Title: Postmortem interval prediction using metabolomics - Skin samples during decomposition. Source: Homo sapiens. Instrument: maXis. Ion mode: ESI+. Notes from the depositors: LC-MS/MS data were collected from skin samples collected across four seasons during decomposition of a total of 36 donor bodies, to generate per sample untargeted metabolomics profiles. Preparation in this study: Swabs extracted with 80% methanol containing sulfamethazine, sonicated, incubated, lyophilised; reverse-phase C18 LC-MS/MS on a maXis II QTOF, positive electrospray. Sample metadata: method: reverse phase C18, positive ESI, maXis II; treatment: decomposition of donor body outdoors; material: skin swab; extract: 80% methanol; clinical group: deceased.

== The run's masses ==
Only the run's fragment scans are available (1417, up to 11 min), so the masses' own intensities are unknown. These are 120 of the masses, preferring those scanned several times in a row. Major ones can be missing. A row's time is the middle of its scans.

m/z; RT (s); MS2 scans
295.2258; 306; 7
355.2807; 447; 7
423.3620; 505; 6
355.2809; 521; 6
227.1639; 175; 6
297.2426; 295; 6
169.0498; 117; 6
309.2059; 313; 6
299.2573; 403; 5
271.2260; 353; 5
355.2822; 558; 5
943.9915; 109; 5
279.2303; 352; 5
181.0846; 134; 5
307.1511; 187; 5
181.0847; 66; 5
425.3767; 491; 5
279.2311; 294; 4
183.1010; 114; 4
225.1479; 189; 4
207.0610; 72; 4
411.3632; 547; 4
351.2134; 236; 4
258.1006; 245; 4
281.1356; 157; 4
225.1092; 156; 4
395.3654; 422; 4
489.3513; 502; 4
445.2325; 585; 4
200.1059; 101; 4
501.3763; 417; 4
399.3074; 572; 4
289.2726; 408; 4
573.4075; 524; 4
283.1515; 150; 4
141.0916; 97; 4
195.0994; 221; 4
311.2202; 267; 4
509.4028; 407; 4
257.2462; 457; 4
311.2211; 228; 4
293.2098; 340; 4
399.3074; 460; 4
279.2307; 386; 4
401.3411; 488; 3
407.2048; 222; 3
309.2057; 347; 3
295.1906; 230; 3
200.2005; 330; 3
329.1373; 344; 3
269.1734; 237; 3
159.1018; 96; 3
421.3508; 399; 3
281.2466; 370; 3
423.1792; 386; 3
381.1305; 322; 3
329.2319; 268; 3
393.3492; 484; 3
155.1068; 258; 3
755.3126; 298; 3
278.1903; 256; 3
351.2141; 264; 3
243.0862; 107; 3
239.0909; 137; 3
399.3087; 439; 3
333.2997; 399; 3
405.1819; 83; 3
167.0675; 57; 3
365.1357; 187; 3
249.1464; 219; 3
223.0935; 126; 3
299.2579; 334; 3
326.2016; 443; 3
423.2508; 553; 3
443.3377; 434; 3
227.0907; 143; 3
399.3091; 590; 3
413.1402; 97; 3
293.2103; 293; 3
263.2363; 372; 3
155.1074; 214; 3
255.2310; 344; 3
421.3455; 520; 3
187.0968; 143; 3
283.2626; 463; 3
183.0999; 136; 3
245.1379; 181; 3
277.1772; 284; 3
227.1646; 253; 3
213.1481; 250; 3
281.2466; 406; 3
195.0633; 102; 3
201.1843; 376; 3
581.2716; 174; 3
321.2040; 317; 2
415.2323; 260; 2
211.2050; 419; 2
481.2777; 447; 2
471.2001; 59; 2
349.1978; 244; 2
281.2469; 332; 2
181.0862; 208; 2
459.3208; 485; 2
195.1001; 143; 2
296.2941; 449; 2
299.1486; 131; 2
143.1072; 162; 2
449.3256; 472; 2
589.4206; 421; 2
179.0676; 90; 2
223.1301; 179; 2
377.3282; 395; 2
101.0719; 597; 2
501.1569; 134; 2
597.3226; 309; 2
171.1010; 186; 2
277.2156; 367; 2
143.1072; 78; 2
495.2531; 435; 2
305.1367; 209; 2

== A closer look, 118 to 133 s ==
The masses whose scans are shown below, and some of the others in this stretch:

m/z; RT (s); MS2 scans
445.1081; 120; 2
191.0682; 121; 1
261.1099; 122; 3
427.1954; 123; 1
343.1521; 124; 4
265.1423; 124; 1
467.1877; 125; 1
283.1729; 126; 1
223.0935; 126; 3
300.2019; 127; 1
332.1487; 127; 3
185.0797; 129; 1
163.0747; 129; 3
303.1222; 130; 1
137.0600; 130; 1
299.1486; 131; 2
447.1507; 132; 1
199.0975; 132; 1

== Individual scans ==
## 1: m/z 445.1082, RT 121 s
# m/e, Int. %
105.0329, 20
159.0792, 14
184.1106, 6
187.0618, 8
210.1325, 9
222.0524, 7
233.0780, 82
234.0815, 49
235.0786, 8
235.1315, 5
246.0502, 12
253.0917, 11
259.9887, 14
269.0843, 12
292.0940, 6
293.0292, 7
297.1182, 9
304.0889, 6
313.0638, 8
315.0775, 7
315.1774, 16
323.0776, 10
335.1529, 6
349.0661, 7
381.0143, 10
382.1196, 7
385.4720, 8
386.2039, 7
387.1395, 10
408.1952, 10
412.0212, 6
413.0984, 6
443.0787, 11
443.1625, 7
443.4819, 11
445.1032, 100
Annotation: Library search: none. Formula candidates: C17H21N2O12+ 0.17.

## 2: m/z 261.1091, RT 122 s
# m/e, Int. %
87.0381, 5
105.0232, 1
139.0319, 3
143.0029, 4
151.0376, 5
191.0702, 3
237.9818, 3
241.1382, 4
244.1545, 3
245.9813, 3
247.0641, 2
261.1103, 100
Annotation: Ion formula probably C13H18NaO4+. This ion alone may not settle the call.

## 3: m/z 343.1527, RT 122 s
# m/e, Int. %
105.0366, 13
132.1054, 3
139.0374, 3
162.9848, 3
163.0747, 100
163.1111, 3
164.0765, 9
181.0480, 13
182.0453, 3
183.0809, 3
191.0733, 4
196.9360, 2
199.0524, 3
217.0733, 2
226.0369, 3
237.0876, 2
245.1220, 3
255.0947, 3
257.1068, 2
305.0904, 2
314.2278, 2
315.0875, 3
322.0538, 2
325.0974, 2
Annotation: Tentatively Di(propylene glycol) dibenzoate, CC(COCC(C)OC(=O)c1ccccc1)OC(=O)c1ccccc1 (C20H22O5, [M+H]+). This scan alone may not settle the call. Confidence 0.64.
Fragment ions: 163.0747: C10H11O2+ | 181.0480: C9H9O4+
Ranked candidates for C20H22O5 [M+H]+: Di(propylene glycol) dibenzoate, CC(COCC(C)OC(=O)c1ccccc1)OC(=O)c1ccccc1: 0.64 | 2-(2-benzoyloxypropoxy)propyl benzoate, CC(COC(=O)c1ccccc1)OCC(C)OC(=O)c1ccccc1: 0.07 | 3-(3-benzoyloxypropoxy)propyl benzoate, O=C(OCCCOCCCOC(=O)c1ccccc1)c1ccccc1: 0.04 | something else: 0.25

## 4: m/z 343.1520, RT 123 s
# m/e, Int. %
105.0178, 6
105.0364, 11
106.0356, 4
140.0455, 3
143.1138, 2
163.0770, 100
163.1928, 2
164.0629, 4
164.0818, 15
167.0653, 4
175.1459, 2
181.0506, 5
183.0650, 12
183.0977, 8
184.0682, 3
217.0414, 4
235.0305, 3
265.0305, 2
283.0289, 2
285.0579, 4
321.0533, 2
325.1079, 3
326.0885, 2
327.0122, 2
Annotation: Tentatively Di(propylene glycol) dibenzoate, CC(COCC(C)OC(=O)c1ccccc1)OC(=O)c1ccccc1 (C20H22O5, [M+H]+). Confidence 0.57.
Fragment ions: 105.0178: C3H5O4+ | 163.0770: C10H11O2+ | 181.0506: C9H9O4+ | 183.0650: C9H11O4+
Ranked candidates for C20H22O5 [M+H]+: Di(propylene glycol) dibenzoate, CC(COCC(C)OC(=O)c1ccccc1)OC(=O)c1ccccc1: 0.57 | 2-(2-benzoyloxypropoxy)propyl benzoate, CC(COC(=O)c1ccccc1)OCC(C)OC(=O)c1ccccc1: 0.11 | 3-(3-benzoyloxypropoxy)propyl benzoate, O=C(OCCCOCCCOC(=O)c1ccccc1)c1ccccc1: 0.10 | 2-(1-benzoyloxypropan-2-yloxy)propyl benzoate, CC(COC(=O)c1ccccc1)OC(C)COC(=O)c1ccccc1: 0.09 | something else: 0.13

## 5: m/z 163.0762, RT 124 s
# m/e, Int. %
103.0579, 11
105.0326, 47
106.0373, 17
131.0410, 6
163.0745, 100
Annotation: Composition C10H11O2+; not identified further. This scan alone may not settle the call. Confidence 0.98.
Fragment ions: 105.0326: C7H5O+ (C3H6O lost) | 163.0745: C10H11O2+ precursor
Ranked candidates: Benzoylacetone, CC(=O)CC(=O)c1ccccc1 as [M+H]+: 0.28 | Allyl benzoate, C=CCOC(=O)c1ccccc1 as [M+H]+: 0.14 | 3-hydroxypropyl benzoate, O=C(OCCCO)c1ccccc1 as [M+H-H2O]+: 0.04 | something else: 0.54

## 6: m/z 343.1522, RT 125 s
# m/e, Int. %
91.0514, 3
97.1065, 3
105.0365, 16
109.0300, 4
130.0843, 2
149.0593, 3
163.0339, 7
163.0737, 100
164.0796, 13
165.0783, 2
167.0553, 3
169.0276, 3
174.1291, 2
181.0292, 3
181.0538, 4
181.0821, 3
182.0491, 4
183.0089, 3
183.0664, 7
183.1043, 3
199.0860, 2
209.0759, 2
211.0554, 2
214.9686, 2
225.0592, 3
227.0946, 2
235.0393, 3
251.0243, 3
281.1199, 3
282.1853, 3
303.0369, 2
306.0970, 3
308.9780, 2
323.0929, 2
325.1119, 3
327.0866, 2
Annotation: [M+H]+ of C20H22O5, probably Di(propylene glycol) dibenzoate, CC(COCC(C)OC(=O)c1ccccc1)OC(=O)c1ccccc1. This scan alone may not settle the call. Confidence 0.78.
Fragment ions: 109.0300: C6H5O2+ | 163.0737: C10H11O2+ (piece *CC(C)OC(=O)c1ccccc1) | 183.0664: C9H11O4+
Ranked candidates for C20H22O5 [M+H]+: Di(propylene glycol) dibenzoate, CC(COCC(C)OC(=O)c1ccccc1)OC(=O)c1ccccc1: 0.78 | 3-(3-benzoyloxypropoxy)propyl benzoate, O=C(OCCCOCCCOC(=O)c1ccccc1)c1ccccc1: 0.04 | something else: 0.18

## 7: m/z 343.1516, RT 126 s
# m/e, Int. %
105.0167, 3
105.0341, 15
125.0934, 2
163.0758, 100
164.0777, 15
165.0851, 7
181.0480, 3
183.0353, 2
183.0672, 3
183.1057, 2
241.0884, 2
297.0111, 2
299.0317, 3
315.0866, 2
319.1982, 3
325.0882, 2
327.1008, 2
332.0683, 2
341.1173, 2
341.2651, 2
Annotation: [M+H]+ of C20H22O5; a weak lead is Di(propylene glycol) dibenzoate, CC(COCC(C)OC(=O)c1ccccc1)OC(=O)c1ccccc1 or something close to it. This scan alone may not settle the call. Confidence 0.69.
Fragment ions: 105.0341: C7H5O+ | 163.0758: C10H11O2+
Ranked candidates for C20H22O5 [M+H]+: Di(propylene glycol) dibenzoate, CC(COCC(C)OC(=O)c1ccccc1)OC(=O)c1ccccc1: 0.35 | 2-(2-benzoyloxypropoxy)propyl benzoate, CC(COC(=O)c1ccccc1)OCC(C)OC(=O)c1ccccc1: 0.07 | 3-(3-benzoyloxypropoxy)propyl benzoate, O=C(OCCCOCCCOC(=O)c1ccccc1)c1ccccc1: 0.06 | something else: 0.52

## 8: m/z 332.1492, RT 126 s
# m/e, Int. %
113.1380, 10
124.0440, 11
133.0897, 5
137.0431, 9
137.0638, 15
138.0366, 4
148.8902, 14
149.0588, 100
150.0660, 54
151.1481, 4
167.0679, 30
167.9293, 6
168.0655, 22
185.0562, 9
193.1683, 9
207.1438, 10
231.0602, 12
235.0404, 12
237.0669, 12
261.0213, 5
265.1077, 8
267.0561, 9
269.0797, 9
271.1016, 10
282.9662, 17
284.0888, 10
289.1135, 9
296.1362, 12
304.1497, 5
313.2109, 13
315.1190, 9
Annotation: Ion formula probably C18H22NO5+. Confidence 0.57.
Fragment ions: 137.0431: C4H9O5+ | 149.0588: C9H9O2+ | 168.0655: C8H10NO3+ | 265.1077: C14H17O5+ (C4H5N lost) | 269.0797: C16H13O4+ | 284.0888: C16H14NO4+

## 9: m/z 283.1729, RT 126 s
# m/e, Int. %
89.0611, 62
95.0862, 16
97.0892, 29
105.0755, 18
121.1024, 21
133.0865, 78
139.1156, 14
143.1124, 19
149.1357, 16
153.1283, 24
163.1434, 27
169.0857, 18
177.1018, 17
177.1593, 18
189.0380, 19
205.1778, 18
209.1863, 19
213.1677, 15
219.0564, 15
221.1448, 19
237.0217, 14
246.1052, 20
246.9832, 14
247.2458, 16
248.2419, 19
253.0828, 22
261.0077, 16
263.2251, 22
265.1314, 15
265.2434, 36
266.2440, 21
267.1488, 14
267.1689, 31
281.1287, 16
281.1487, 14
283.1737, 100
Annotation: Ion formula probably C12H27O7+. This scan alone may not settle the call.

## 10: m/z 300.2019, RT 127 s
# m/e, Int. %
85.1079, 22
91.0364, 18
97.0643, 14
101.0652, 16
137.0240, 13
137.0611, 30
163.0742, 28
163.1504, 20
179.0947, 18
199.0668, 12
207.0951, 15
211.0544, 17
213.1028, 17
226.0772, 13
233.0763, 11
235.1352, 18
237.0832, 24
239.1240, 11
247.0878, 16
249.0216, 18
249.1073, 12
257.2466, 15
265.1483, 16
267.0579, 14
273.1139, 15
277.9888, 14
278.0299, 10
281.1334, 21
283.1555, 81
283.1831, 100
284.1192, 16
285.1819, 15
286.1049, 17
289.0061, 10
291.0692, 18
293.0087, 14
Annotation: Ion formula probably C12H30NO7+. This scan alone may not settle the call. Much of the strong signal is not assigned to this ion.

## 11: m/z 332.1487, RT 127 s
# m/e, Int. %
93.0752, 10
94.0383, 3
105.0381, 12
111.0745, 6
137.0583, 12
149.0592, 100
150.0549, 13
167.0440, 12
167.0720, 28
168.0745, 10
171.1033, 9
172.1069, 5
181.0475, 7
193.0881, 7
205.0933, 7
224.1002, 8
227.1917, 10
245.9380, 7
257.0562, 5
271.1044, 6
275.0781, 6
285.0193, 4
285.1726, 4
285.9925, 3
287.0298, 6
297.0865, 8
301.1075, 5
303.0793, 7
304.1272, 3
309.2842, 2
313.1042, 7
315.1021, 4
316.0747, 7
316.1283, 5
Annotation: Ion formula probably C18H22NO5+. Confidence 0.59.
Fragment ions: 137.0583: C8H9O2+ | 149.0592: C9H9O2+ | 150.0549: C8H8NO2+ | 167.0720: C9H11O3+ | 171.1033: C9H15O3+ | 301.1075: C17H17O5+ (CH5N lost)
Ranked candidates for C18H18O5 [M+NH4]+: Diethylene glycol dibenzoate, O=C(OCCOCCOC(=O)c1ccccc1)c1ccccc1: 0.10 | something else: 0.90

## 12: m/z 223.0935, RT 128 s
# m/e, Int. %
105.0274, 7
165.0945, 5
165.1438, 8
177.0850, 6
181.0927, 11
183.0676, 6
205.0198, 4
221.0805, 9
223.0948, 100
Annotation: Ion formula probably C12H15O4+. This scan alone may not settle the call.

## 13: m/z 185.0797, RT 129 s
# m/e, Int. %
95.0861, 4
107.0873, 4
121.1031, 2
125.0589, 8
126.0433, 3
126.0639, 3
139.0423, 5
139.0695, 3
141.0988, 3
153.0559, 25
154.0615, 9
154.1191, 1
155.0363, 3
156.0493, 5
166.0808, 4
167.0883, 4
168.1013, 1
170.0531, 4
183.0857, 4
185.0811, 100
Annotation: Ion C9H13O4+, likely [M+H]+ of C9H12O4; structure open. Confidence 0.88.
Fragment ions: 95.0861: C7H11+ (C2H2O4 lost) | 107.0873: C8H11+ (CH2O4 lost) | 125.0589: C7H9O2+ (C2H4O2 lost) | 153.0559: C8H9O3+ (CH4O lost) | 185.0811: C9H13O4+ precursor
Ranked candidates for C9H12O4 [M+H]+: 3,4,5-Trimethoxyphenol, COc1cc(O)cc(OC)c1OC: 0.30 | COC(=O)C1=C(O)C(C)C=C(O)C1: 0.09 | 2,4,5-trimethoxyphenol, COc1cc(OC)c(OC)cc1O: 0.08 | 2,3,5-trimethoxyphenol, COc1cc(O)c(OC)c(OC)c1: 0.04 | something else: 0.49

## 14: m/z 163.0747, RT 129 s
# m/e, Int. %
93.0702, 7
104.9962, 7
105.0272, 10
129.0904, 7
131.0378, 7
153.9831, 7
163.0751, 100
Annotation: Composition C10H11O2+; not identified further. This scan alone may not settle the call.

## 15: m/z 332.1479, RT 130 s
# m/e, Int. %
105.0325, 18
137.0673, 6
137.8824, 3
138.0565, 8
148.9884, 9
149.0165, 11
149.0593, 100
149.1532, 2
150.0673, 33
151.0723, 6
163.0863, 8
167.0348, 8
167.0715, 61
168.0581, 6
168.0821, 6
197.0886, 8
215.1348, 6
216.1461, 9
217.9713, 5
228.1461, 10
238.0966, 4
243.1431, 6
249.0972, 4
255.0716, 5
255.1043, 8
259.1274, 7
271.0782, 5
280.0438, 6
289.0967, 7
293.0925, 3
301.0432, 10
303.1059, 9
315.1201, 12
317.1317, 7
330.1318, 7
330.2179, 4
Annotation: Ion formula probably C18H22NO5+. Confidence 0.62.
Fragment ions: 105.0325: C7H5O+ | 138.0565: C7H8NO2+ | 149.0593: C9H9O2+ | 167.0348: C8H7O4+ | 167.0715: C9H11O3+ | 168.0821: C12H10N+ | 255.1043: C16H15O3+ (C2H7NO2 lost) | 315.1201: C18H19O5+ (NH3 lost)

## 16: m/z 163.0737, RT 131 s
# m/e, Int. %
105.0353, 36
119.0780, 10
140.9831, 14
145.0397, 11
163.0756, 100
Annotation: Ion C10H11O2+, likely [M+H]+ of C10H10O2; structure open. This scan alone may not settle the call. Confidence 0.76.
Fragment ions: 105.0353: C7H5O+ (C3H6O lost) | 163.0756: C10H11O2+ precursor
Ranked candidates for C10H10O2 [M+H]+: Allyl benzoate, C=CCOC(=O)c1ccccc1: 0.12 | Benzoylacetone, CC(=O)CC(=O)c1ccccc1: 0.07 | [6-(2-methoxyethenyl)cyclohexa-2,4-dien-1-ylidene]methanone, COC=CC1C=CC=CC1=C=O: 0.03 | something else: 0.78

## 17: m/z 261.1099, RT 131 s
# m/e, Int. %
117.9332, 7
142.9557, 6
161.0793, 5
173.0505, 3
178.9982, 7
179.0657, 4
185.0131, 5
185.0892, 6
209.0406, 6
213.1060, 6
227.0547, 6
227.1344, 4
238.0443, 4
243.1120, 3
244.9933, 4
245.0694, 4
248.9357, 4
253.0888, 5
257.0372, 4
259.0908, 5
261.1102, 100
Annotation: Ion formula probably C13H18NaO4+. This ion alone may not settle the call.

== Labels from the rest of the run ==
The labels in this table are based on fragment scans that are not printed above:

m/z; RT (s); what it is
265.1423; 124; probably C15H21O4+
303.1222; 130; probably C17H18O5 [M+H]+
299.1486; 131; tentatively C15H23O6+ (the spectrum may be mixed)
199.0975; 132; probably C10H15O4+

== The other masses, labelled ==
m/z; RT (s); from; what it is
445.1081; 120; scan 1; unassigned
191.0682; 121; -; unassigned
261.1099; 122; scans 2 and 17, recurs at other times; tentatively C13H18NaO4+ (perhaps background, or a peak's tail)
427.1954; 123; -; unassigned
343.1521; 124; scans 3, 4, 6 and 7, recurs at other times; likely Di(propylene glycol) dibenzoate, C20H22O5 [M+H]+, usually a lab contaminant (perhaps background, or a peak's tail)
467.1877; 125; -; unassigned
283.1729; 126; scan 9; tentatively C12H27O7+
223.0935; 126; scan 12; tentatively C12H15O4+
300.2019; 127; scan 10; tentatively C12H30NO7+ (the spectrum may be mixed)
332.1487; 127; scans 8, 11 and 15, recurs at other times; tentatively C18H22NO5+ (perhaps background, or a peak's tail)
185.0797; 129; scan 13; probably C9H12O4 [M+H]+
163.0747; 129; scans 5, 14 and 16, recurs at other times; probably C10H10O2 [M+H]+ (perhaps background, or a peak's tail)
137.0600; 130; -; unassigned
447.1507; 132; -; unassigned